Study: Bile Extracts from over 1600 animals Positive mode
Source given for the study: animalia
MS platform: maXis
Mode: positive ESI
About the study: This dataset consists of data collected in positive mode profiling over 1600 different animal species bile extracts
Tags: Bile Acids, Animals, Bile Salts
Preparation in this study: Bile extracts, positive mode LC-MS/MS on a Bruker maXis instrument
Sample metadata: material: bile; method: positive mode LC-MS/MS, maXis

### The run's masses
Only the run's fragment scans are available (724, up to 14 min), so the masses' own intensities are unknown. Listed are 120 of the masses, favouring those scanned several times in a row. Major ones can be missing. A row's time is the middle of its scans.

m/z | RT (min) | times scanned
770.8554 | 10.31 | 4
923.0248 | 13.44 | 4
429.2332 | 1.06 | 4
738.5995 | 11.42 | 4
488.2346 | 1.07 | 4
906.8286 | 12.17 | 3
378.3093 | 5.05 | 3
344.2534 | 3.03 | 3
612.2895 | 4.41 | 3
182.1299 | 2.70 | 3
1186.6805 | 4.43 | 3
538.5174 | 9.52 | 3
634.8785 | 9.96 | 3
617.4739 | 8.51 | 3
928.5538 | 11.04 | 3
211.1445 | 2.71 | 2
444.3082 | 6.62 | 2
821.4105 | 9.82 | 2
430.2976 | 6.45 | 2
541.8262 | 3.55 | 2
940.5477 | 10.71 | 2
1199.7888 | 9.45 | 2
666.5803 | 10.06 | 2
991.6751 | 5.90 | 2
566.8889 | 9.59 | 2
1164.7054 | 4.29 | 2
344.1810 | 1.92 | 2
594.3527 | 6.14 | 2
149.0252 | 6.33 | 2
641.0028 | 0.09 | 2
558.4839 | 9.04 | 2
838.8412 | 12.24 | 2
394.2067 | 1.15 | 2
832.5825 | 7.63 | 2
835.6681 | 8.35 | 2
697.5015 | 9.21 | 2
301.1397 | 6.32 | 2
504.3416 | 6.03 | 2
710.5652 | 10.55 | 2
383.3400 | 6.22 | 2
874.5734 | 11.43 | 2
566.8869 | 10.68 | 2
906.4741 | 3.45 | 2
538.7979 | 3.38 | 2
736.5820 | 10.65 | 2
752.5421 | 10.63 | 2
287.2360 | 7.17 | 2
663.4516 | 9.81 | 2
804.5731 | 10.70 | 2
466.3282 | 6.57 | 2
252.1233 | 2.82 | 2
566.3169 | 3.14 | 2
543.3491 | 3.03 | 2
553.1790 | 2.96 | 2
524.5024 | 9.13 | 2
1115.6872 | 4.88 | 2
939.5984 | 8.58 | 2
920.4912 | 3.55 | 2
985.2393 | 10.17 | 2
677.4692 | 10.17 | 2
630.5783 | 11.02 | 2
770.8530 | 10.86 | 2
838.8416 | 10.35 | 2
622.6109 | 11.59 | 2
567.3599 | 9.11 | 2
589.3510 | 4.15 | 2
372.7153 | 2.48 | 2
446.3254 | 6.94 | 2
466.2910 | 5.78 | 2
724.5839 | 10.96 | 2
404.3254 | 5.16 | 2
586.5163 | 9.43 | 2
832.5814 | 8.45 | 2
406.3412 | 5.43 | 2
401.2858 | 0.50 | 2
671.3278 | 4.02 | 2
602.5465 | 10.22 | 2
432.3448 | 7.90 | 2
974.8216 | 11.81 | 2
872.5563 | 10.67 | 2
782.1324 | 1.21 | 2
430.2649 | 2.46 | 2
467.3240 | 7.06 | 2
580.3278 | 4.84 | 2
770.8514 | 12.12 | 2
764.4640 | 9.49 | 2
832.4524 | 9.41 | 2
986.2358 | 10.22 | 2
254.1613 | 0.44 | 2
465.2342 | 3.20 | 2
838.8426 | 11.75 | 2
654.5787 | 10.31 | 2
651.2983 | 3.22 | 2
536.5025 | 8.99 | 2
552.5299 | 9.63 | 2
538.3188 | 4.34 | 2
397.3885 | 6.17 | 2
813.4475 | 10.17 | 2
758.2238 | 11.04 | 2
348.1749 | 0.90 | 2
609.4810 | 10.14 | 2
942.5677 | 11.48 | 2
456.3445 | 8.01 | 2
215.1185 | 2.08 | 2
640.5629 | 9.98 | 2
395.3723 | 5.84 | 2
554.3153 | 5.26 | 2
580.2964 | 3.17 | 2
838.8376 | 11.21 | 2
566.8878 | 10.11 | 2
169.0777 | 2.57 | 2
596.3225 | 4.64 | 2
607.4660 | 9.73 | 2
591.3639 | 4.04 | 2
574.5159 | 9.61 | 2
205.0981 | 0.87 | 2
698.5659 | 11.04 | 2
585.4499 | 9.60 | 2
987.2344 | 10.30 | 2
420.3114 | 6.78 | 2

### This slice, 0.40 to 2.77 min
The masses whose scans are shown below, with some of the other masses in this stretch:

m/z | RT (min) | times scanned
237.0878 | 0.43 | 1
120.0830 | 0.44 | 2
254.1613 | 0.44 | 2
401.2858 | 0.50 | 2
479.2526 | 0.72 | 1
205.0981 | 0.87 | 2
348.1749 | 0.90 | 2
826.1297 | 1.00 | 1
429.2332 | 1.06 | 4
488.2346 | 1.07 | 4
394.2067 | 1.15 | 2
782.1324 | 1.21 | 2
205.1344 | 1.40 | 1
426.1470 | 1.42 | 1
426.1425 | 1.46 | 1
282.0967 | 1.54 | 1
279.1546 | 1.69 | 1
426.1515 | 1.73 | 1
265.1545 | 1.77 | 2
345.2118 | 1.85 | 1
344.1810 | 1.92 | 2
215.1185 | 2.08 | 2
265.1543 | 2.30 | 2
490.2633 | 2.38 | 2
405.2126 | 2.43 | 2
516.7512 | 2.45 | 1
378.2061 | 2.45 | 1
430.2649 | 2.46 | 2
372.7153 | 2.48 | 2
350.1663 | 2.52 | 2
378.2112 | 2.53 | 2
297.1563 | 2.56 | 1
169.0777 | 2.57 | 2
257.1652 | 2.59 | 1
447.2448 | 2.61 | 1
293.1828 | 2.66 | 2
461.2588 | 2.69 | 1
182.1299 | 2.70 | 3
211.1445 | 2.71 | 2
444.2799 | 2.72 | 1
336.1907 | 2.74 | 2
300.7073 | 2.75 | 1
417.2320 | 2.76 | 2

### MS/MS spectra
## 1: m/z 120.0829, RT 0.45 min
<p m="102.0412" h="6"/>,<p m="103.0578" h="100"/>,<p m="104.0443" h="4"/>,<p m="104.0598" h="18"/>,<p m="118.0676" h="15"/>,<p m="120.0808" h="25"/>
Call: Candidate ion formulas, none certain: C5H14NS+ 0.46. Mass differences fit NH3 to 103.0578.

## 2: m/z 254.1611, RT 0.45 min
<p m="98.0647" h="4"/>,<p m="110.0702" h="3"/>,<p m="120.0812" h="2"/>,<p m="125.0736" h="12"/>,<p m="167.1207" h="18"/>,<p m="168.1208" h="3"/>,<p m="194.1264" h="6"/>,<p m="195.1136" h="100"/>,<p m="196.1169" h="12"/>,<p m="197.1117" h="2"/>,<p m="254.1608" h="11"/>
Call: Tentatively Verpacamide A, NC(N)=NCCCC1NC(=O)C2CCCN2C1=O or a related isomer (C11H19N5O2, [M+H]+). This scan alone may not settle the call.
Fragment ions:
195.1136 C10H15N2O2+ loss of CH5N3
254.1608 C11H20N5O2+ precursor

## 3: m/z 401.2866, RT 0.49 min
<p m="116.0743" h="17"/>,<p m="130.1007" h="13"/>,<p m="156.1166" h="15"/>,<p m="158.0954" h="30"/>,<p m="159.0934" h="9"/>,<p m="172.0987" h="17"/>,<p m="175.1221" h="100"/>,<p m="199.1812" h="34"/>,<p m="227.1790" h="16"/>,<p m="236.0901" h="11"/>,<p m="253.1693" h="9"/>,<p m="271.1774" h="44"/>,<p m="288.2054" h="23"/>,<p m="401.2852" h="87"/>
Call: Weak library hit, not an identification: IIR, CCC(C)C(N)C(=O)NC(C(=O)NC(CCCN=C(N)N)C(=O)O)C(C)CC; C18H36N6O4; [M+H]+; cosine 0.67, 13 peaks.

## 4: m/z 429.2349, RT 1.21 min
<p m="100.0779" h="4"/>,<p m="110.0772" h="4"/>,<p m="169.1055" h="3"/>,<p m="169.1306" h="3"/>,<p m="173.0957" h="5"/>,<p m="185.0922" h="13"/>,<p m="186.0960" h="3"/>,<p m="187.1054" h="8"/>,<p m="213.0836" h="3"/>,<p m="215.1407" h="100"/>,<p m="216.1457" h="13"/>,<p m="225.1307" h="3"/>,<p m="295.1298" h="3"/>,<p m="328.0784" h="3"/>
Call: Ion C19H33N4O7+, likely [M+H]+ of C19H32N4O7; structure open.
Possible structures for C19H32N4O7 [M+H]+ (probability):
0.14 CC(C)C(N)C(=O)NC(CC(=O)O)C(=O)N1CCCC1C(=O)NC(C(=O)O)C(C)C (in silico)
0.03 CC(C)C(NC(=O)C1CCCN1C(=O)C(NC(=O)C(N)CC(=O)O)C(C)C)C(=O)O (in silico)
0.83 other
Fragment ions:
185.0922 C8H13N2O3+
215.1407 C10H19N2O3+

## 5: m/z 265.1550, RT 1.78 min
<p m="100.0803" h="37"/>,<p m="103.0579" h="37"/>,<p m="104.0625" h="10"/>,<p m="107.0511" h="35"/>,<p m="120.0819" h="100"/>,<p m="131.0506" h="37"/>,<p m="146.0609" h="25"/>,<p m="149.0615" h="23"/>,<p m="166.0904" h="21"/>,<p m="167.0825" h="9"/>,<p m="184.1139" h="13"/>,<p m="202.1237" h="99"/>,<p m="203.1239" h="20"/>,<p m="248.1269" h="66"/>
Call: Tentatively Phenylalanylvaline, CC(C)C(NC(=O)C(N)Cc1ccccc1)C(=O)O or a related isomer (C14H20N2O3, [M+H]+). This scan alone may not settle the call.
Fragment ions:
120.0819 C8H10N+
131.0506 C9H7O+
146.0609 C9H8NO+
149.0615 C9H9O2+
167.0825 C8H11N2O2+ loss of C6H10O
184.1139 C13H14N+
202.1237 C13H16NO+ loss of CH5NO2

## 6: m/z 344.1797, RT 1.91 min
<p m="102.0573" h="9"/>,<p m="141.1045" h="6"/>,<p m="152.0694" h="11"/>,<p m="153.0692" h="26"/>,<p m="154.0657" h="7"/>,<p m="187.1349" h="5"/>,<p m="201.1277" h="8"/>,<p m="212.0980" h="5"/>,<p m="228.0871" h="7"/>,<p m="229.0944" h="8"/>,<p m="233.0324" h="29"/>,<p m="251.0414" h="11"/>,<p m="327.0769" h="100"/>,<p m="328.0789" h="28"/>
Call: Tentative composition C15H26N3O6+. This scan alone may not settle the call. Much of the strong signal is not assigned to this ion.

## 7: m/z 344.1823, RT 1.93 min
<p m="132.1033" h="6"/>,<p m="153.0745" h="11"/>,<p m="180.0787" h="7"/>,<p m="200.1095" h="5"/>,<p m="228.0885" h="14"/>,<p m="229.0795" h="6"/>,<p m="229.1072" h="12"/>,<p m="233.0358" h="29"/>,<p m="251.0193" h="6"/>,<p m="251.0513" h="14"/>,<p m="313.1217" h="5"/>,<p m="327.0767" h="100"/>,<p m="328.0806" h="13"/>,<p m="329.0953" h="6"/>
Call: Tentative composition C15H26N3O6+. This scan alone may not settle the call. Much of the strong signal is not assigned to this ion.

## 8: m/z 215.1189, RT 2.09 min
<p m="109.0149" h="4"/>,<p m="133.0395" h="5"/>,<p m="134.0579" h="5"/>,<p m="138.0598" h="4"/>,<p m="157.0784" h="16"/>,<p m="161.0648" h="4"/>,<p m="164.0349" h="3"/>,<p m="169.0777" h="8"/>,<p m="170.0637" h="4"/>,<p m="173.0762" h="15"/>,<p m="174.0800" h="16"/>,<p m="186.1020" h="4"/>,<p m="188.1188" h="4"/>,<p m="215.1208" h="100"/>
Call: Mass differences fit C2H7N to 170.0637, C2H6O to 169.0777.

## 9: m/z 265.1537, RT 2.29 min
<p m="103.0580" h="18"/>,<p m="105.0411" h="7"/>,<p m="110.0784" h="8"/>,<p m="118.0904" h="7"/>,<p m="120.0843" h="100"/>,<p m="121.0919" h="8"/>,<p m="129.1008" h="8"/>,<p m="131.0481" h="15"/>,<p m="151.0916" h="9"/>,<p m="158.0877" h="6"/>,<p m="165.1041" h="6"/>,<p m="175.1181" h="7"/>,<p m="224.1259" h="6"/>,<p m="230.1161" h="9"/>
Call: Ion C14H21N2O3+, likely [M+H]+ of C14H20N2O3; structure open. Much of the strong signal is not assigned to this ion.

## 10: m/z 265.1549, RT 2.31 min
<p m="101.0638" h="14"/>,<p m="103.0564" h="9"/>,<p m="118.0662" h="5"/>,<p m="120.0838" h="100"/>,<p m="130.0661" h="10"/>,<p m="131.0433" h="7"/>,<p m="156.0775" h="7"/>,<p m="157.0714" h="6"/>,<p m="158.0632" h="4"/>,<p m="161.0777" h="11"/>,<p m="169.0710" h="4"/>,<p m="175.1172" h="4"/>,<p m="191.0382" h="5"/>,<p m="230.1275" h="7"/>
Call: Tentative composition C14H21N2O3+. This scan alone may not settle the call. Much of the strong signal is not assigned to this ion.

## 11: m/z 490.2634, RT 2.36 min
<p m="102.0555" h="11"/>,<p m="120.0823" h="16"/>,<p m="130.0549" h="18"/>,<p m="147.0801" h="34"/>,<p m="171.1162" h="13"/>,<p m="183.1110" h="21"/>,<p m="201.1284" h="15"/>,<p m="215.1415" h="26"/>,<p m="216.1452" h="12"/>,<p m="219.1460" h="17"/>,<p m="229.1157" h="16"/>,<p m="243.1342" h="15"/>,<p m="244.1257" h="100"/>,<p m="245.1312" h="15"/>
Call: Tentative composition C24H36N5O6+. This scan alone may not settle the call.
Possible structures for C24H35N5O6 [M+H]+ (probability):
0.09 CC(C)C(NC(=O)C(N)Cc1ccccc1)C(=O)N1CCCC1C(=O)NC(CCC(N)=O)C(=O)O (in silico)
0.03 CC(C)C(N)C(=O)NC(Cc1ccccc1)C(=O)N1CCCC1C(=O)NC(CCC(N)=O)C(=O)O (in silico)
0.88 other
Fragment ions:
102.0555 C4H8NO2+
120.0823 C8H10N+
183.1110 C4H15N4O4+
201.1284 C14H17O+
215.1415 C10H19N2O3+
219.1460 C8H19N4O3+
229.1157 C5H17N4O6+
243.1342 C11H19N2O4+
244.1257 C5H18N5O6+

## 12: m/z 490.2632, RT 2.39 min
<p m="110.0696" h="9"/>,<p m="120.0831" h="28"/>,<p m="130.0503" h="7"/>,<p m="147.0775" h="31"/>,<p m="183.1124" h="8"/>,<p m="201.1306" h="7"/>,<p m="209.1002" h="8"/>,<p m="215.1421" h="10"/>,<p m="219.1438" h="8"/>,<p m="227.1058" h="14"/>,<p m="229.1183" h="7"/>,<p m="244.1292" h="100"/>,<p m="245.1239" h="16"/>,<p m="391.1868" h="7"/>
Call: Tentative composition C24H36N5O6+. This scan alone may not settle the call.
Possible structures for C24H35N5O6 [M+H]+ (probability):
0.09 CC(C)C(NC(=O)C(N)Cc1ccccc1)C(=O)N1CCCC1C(=O)NC(CCC(N)=O)C(=O)O (in silico)
0.03 CC(C)C(N)C(=O)NC(Cc1ccccc1)C(=O)N1CCCC1C(=O)NC(CCC(N)=O)C(=O)O (in silico)
0.88 other
Fragment ions:
130.0503 C5H8NO3+
147.0775 C5H11N2O3+
227.1058 C13H13N3O+•
244.1292 C10H18N3O4+
245.1239 C9H17N4O4+
391.1868 C20H27N2O6+ loss of C4H9N3

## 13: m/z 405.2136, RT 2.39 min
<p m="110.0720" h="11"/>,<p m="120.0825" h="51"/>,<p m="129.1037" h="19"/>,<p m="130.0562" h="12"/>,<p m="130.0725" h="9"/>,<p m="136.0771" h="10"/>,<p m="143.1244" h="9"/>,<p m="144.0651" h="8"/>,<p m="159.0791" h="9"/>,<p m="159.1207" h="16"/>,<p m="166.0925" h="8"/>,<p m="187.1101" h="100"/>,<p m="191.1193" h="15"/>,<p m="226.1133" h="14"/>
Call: Fragments with one fitting formula: 136.0771 C8H10NO+, 129.1037 C6H13N2O+, 120.0825 C8H10N+. Commonly read as 120.0825 (phenylalanine immonium), though other structures fit.

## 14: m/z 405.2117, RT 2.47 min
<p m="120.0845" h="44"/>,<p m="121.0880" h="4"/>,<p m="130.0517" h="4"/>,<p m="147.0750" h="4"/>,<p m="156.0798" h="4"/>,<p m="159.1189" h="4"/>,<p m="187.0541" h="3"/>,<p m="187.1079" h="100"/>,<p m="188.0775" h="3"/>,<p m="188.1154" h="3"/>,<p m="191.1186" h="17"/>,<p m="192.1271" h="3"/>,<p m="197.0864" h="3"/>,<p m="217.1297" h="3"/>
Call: Tentative composition C20H29N4O5+.
Possible structures for C20H28N4O5 [M+H]+ (probability):
0.23 CC(N)C(=O)NC(Cc1ccccc1)C(=O)N1CCCC1C(=O)NC(C)C(=O)O
0.04 CC(NC(=O)C1CCCN1C(=O)C(C)NC(=O)C(N)Cc1ccccc1)C(=O)O (in silico)
0.73 other
Fragment ions:
187.1079 C8H15N2O3+
191.1186 C11H15N2O+

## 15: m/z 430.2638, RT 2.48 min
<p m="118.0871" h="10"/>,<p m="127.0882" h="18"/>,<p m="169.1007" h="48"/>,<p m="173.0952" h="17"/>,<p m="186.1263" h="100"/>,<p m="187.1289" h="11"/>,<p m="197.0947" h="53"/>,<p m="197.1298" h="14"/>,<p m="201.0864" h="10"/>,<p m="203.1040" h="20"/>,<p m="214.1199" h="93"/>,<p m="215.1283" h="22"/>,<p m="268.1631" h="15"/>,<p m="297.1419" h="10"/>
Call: Tentative composition C18H40NO10+. The call may need more than this one scan.
Fragment ions:
215.1283 C11H19O4+

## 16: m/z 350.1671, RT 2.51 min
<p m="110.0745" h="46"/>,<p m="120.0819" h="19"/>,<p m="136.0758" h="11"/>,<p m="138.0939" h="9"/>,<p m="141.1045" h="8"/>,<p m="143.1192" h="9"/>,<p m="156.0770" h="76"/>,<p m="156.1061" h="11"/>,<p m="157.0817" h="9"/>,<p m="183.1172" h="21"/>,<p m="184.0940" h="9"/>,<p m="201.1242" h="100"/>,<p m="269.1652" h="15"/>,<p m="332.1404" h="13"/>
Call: Fragments with one fitting formula: 156.0770 C6H10N3O2+, 143.1192 C7H15N2O+, 120.0819 C8H10N+. Commonly read as 120.0819 (phenylalanine immonium), though other structures fit.

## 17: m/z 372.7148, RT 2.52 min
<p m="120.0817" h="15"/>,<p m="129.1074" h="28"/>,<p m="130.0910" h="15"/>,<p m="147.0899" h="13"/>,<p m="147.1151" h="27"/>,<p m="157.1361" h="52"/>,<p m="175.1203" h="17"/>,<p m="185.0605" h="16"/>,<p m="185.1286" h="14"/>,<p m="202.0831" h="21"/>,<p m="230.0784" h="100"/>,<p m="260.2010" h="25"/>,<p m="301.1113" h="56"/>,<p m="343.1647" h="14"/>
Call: Fragments with one fitting formula: 120.0817 C8H10N+. Commonly read as 120.0817 (phenylalanine immonium), though other structures fit.

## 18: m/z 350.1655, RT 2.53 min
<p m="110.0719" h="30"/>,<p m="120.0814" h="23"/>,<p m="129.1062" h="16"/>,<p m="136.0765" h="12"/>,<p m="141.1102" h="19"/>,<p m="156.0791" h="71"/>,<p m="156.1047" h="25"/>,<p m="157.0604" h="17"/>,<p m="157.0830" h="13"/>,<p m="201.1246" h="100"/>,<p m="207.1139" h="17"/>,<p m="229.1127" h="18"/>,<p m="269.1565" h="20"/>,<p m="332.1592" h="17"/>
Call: Mass differences fit H2O to 332.1592. Fragments with one fitting formula: 120.0814 C8H10N+. Commonly read as 120.0814 (phenylalanine immonium), though other structures fit.

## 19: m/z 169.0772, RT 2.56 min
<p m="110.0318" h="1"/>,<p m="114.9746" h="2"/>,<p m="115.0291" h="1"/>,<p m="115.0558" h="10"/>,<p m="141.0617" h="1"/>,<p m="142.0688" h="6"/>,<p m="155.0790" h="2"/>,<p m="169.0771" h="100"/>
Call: Mass differences fit HCN to 142.0688. Fragments with one fitting formula: 115.0558 C9H7+.

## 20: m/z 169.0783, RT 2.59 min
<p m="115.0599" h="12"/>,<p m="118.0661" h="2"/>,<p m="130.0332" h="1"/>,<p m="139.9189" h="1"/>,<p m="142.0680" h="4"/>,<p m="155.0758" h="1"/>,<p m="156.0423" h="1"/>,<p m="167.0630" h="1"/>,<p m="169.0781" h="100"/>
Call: Mass differences fit HCN to 142.0680.

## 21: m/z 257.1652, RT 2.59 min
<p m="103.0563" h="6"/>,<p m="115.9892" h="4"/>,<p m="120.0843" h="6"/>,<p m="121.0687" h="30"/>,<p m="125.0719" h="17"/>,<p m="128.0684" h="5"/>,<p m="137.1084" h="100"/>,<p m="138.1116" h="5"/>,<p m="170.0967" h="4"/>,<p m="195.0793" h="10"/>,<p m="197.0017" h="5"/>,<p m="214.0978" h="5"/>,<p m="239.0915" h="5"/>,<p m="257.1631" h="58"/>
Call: Candidate ion formulas, none certain: C16H21N2O+ 0.32. Fragments with one fitting formula: 137.1084 C8H13N2+.

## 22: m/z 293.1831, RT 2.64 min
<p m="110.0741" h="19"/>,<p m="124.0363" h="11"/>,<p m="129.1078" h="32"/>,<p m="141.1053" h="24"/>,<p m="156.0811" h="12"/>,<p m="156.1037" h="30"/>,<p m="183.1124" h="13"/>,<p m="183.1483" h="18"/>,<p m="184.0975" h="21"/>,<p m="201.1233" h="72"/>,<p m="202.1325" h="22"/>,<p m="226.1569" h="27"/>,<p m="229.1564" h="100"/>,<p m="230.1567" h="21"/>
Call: Fragments with one fitting formula: 156.1037 C8H14NO2+.

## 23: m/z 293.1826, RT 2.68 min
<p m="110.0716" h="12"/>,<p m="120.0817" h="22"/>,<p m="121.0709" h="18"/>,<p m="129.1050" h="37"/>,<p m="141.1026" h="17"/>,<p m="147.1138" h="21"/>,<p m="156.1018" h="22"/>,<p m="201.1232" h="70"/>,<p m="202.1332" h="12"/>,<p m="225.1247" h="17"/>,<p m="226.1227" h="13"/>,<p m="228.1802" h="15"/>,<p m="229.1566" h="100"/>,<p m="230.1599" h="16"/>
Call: Fragments with one fitting formula: 120.0817 C8H10N+. Commonly read as 120.0817 (phenylalanine immonium), though other structures fit.

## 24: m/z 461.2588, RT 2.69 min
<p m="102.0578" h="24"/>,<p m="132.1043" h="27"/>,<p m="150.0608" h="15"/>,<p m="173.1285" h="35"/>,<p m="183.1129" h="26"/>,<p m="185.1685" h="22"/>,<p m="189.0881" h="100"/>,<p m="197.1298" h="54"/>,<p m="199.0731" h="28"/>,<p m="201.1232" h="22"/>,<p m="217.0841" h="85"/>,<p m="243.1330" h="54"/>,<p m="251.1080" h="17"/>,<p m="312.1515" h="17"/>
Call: Tentative composition C20H37N4O8+.
Fragment ions:
173.1285 C8H17N2O2+
183.1129 C9H15N2O2+
189.0881 C7H13N2O4+
197.1298 C10H17N2O2+
199.0731 C8H11N2O4+
201.1232 C9H17N2O3+
217.0841 C8H13N2O5+
251.1080 C17H15O2+

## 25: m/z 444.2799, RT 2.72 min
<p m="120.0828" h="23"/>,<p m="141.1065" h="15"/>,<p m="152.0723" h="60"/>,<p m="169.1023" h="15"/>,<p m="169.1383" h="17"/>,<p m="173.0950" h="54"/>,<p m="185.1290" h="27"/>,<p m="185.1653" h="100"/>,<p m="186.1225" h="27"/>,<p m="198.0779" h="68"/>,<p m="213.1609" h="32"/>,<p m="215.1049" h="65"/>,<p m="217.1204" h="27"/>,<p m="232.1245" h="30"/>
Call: Fragments with one fitting formula: 169.1023 C13H13+, 152.0723 C8H10NO2+.

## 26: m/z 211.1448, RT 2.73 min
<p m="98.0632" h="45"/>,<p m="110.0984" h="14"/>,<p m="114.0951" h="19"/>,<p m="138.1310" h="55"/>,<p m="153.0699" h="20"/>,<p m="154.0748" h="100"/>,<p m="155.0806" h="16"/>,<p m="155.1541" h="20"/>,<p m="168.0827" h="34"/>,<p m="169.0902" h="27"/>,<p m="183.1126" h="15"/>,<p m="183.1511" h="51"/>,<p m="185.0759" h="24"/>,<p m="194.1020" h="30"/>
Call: Tentatively Cyclo(proline-leucine), CC(C)CC1NC(=O)C2CCCN2C1=O or a related isomer (C11H18N2O2, [M+H]+).

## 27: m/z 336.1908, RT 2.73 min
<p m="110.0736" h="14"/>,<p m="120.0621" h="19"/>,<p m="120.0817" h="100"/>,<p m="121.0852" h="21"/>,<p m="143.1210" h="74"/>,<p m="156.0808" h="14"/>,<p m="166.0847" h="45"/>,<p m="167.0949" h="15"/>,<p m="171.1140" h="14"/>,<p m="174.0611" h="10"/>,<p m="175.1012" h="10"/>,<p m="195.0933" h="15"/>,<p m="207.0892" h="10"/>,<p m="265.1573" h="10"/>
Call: Ion C17H26N3O4+, likely [M+H]+ of C17H25N3O4; structure open.
Possible structures for C17H25N3O4 [M+H]+ (probability):
0.34 Gly-Leu-Phe, CC(C)CC(NC(=O)CN)C(=O)NC(Cc1ccccc1)C(=O)O
0.10 Val-Ala-Phe, CC(NC(=O)C(N)C(C)C)C(=O)NC(Cc1ccccc1)C(=O)O
0.07 Leu-Gly-Phe, CC(C)CC(N)C(=O)NCC(=O)NC(Cc1ccccc1)C(=O)O
0.05 Gly-Ile-Phe, CCC(C)C(NC(=O)CN)C(=O)NC(Cc1ccccc1)C(=O)O
0.04 Ala-Val-Phe, CC(N)C(=O)NC(C(=O)NC(Cc1ccccc1)C(=O)O)C(C)C
0.40 other
Fragment ions:
120.0817 C8H10N+
156.0808 C11H10N+
167.0949 C9H13NO2+•
171.1140 C8H15N2O2+
175.1012 C11H13NO+•
207.0892 C11H13NO3+•
265.1573 C14H21N2O3+ loss of C3H5NO

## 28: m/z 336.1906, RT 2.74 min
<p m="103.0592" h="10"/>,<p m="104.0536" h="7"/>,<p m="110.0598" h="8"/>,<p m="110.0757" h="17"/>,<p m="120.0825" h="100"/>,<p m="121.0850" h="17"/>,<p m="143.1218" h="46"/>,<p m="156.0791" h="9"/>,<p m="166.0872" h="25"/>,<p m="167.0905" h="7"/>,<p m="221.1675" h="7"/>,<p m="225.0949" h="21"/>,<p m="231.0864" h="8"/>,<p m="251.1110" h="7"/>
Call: Ion C17H26N3O4+, likely [M+H]+ of C17H25N3O4; structure open.
Possible structures for C17H25N3O4 [M+H]+ (probability):
0.21 Gly-Leu-Phe, CC(C)CC(NC(=O)CN)C(=O)NC(Cc1ccccc1)C(=O)O
0.19 Val-Ala-Phe, CC(NC(=O)C(N)C(C)C)C(=O)NC(Cc1ccccc1)C(=O)O
0.05 Leu-Gly-Phe, CC(C)CC(N)C(=O)NCC(=O)NC(Cc1ccccc1)C(=O)O
0.04 Gly-Ile-Phe, CCC(C)C(NC(=O)CN)C(=O)NC(Cc1ccccc1)C(=O)O
0.04 Ala-Val-Phe, CC(N)C(=O)NC(C(=O)NC(Cc1ccccc1)C(=O)O)C(C)C
0.47 other
Fragment ions:
110.0598 C6H8NO+
120.0825 C8H10N+
166.0872 C9H12NO2+
221.1675 C13H21N2O+

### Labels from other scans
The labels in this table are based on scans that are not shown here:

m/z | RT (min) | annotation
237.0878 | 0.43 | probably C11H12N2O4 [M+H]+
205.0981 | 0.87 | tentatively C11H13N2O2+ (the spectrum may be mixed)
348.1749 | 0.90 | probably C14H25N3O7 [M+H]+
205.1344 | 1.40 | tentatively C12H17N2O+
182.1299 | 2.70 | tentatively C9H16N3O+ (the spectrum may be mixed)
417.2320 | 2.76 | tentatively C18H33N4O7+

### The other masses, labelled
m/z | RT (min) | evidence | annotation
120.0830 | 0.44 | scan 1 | unknown
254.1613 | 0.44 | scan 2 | tentatively Verpacamide A or an isomer, C11H19N5O2 [M+H]+
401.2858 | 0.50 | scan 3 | unknown
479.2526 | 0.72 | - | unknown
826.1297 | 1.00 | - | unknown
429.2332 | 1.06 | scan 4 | probably C19H32N4O7 [M+H]+
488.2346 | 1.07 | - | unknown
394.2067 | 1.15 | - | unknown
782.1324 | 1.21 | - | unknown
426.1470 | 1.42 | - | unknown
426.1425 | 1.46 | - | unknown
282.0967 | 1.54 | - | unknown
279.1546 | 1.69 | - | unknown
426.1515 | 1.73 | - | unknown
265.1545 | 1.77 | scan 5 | tentatively Phenylalanylvaline or an isomer, C14H20N2O3 [M+H]+
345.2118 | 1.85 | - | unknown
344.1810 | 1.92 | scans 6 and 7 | tentatively C15H26N3O6+ (the spectrum may be mixed)
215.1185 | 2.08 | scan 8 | unknown
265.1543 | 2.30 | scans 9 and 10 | probably C14H20N2O3 [M+H]+ (the spectrum may be mixed)
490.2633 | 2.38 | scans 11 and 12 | tentatively C24H36N5O6+
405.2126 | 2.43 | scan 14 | tentatively C20H29N4O5+
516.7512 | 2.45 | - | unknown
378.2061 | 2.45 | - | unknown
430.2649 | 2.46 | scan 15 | tentatively C18H40NO10+
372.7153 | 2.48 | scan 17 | unknown
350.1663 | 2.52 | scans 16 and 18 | unknown
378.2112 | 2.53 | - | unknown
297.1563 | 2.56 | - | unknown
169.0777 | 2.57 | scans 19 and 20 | unknown
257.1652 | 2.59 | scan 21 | unknown
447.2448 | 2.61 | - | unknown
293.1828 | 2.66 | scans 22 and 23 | unknown
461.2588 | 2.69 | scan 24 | tentatively C20H37N4O8+
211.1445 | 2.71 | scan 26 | tentatively Cyclo(proline-leucine) or an isomer, C11H18N2O2 [M+H]+
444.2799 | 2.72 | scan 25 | unknown
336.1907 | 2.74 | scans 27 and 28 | probably C17H25N3O4 [M+H]+
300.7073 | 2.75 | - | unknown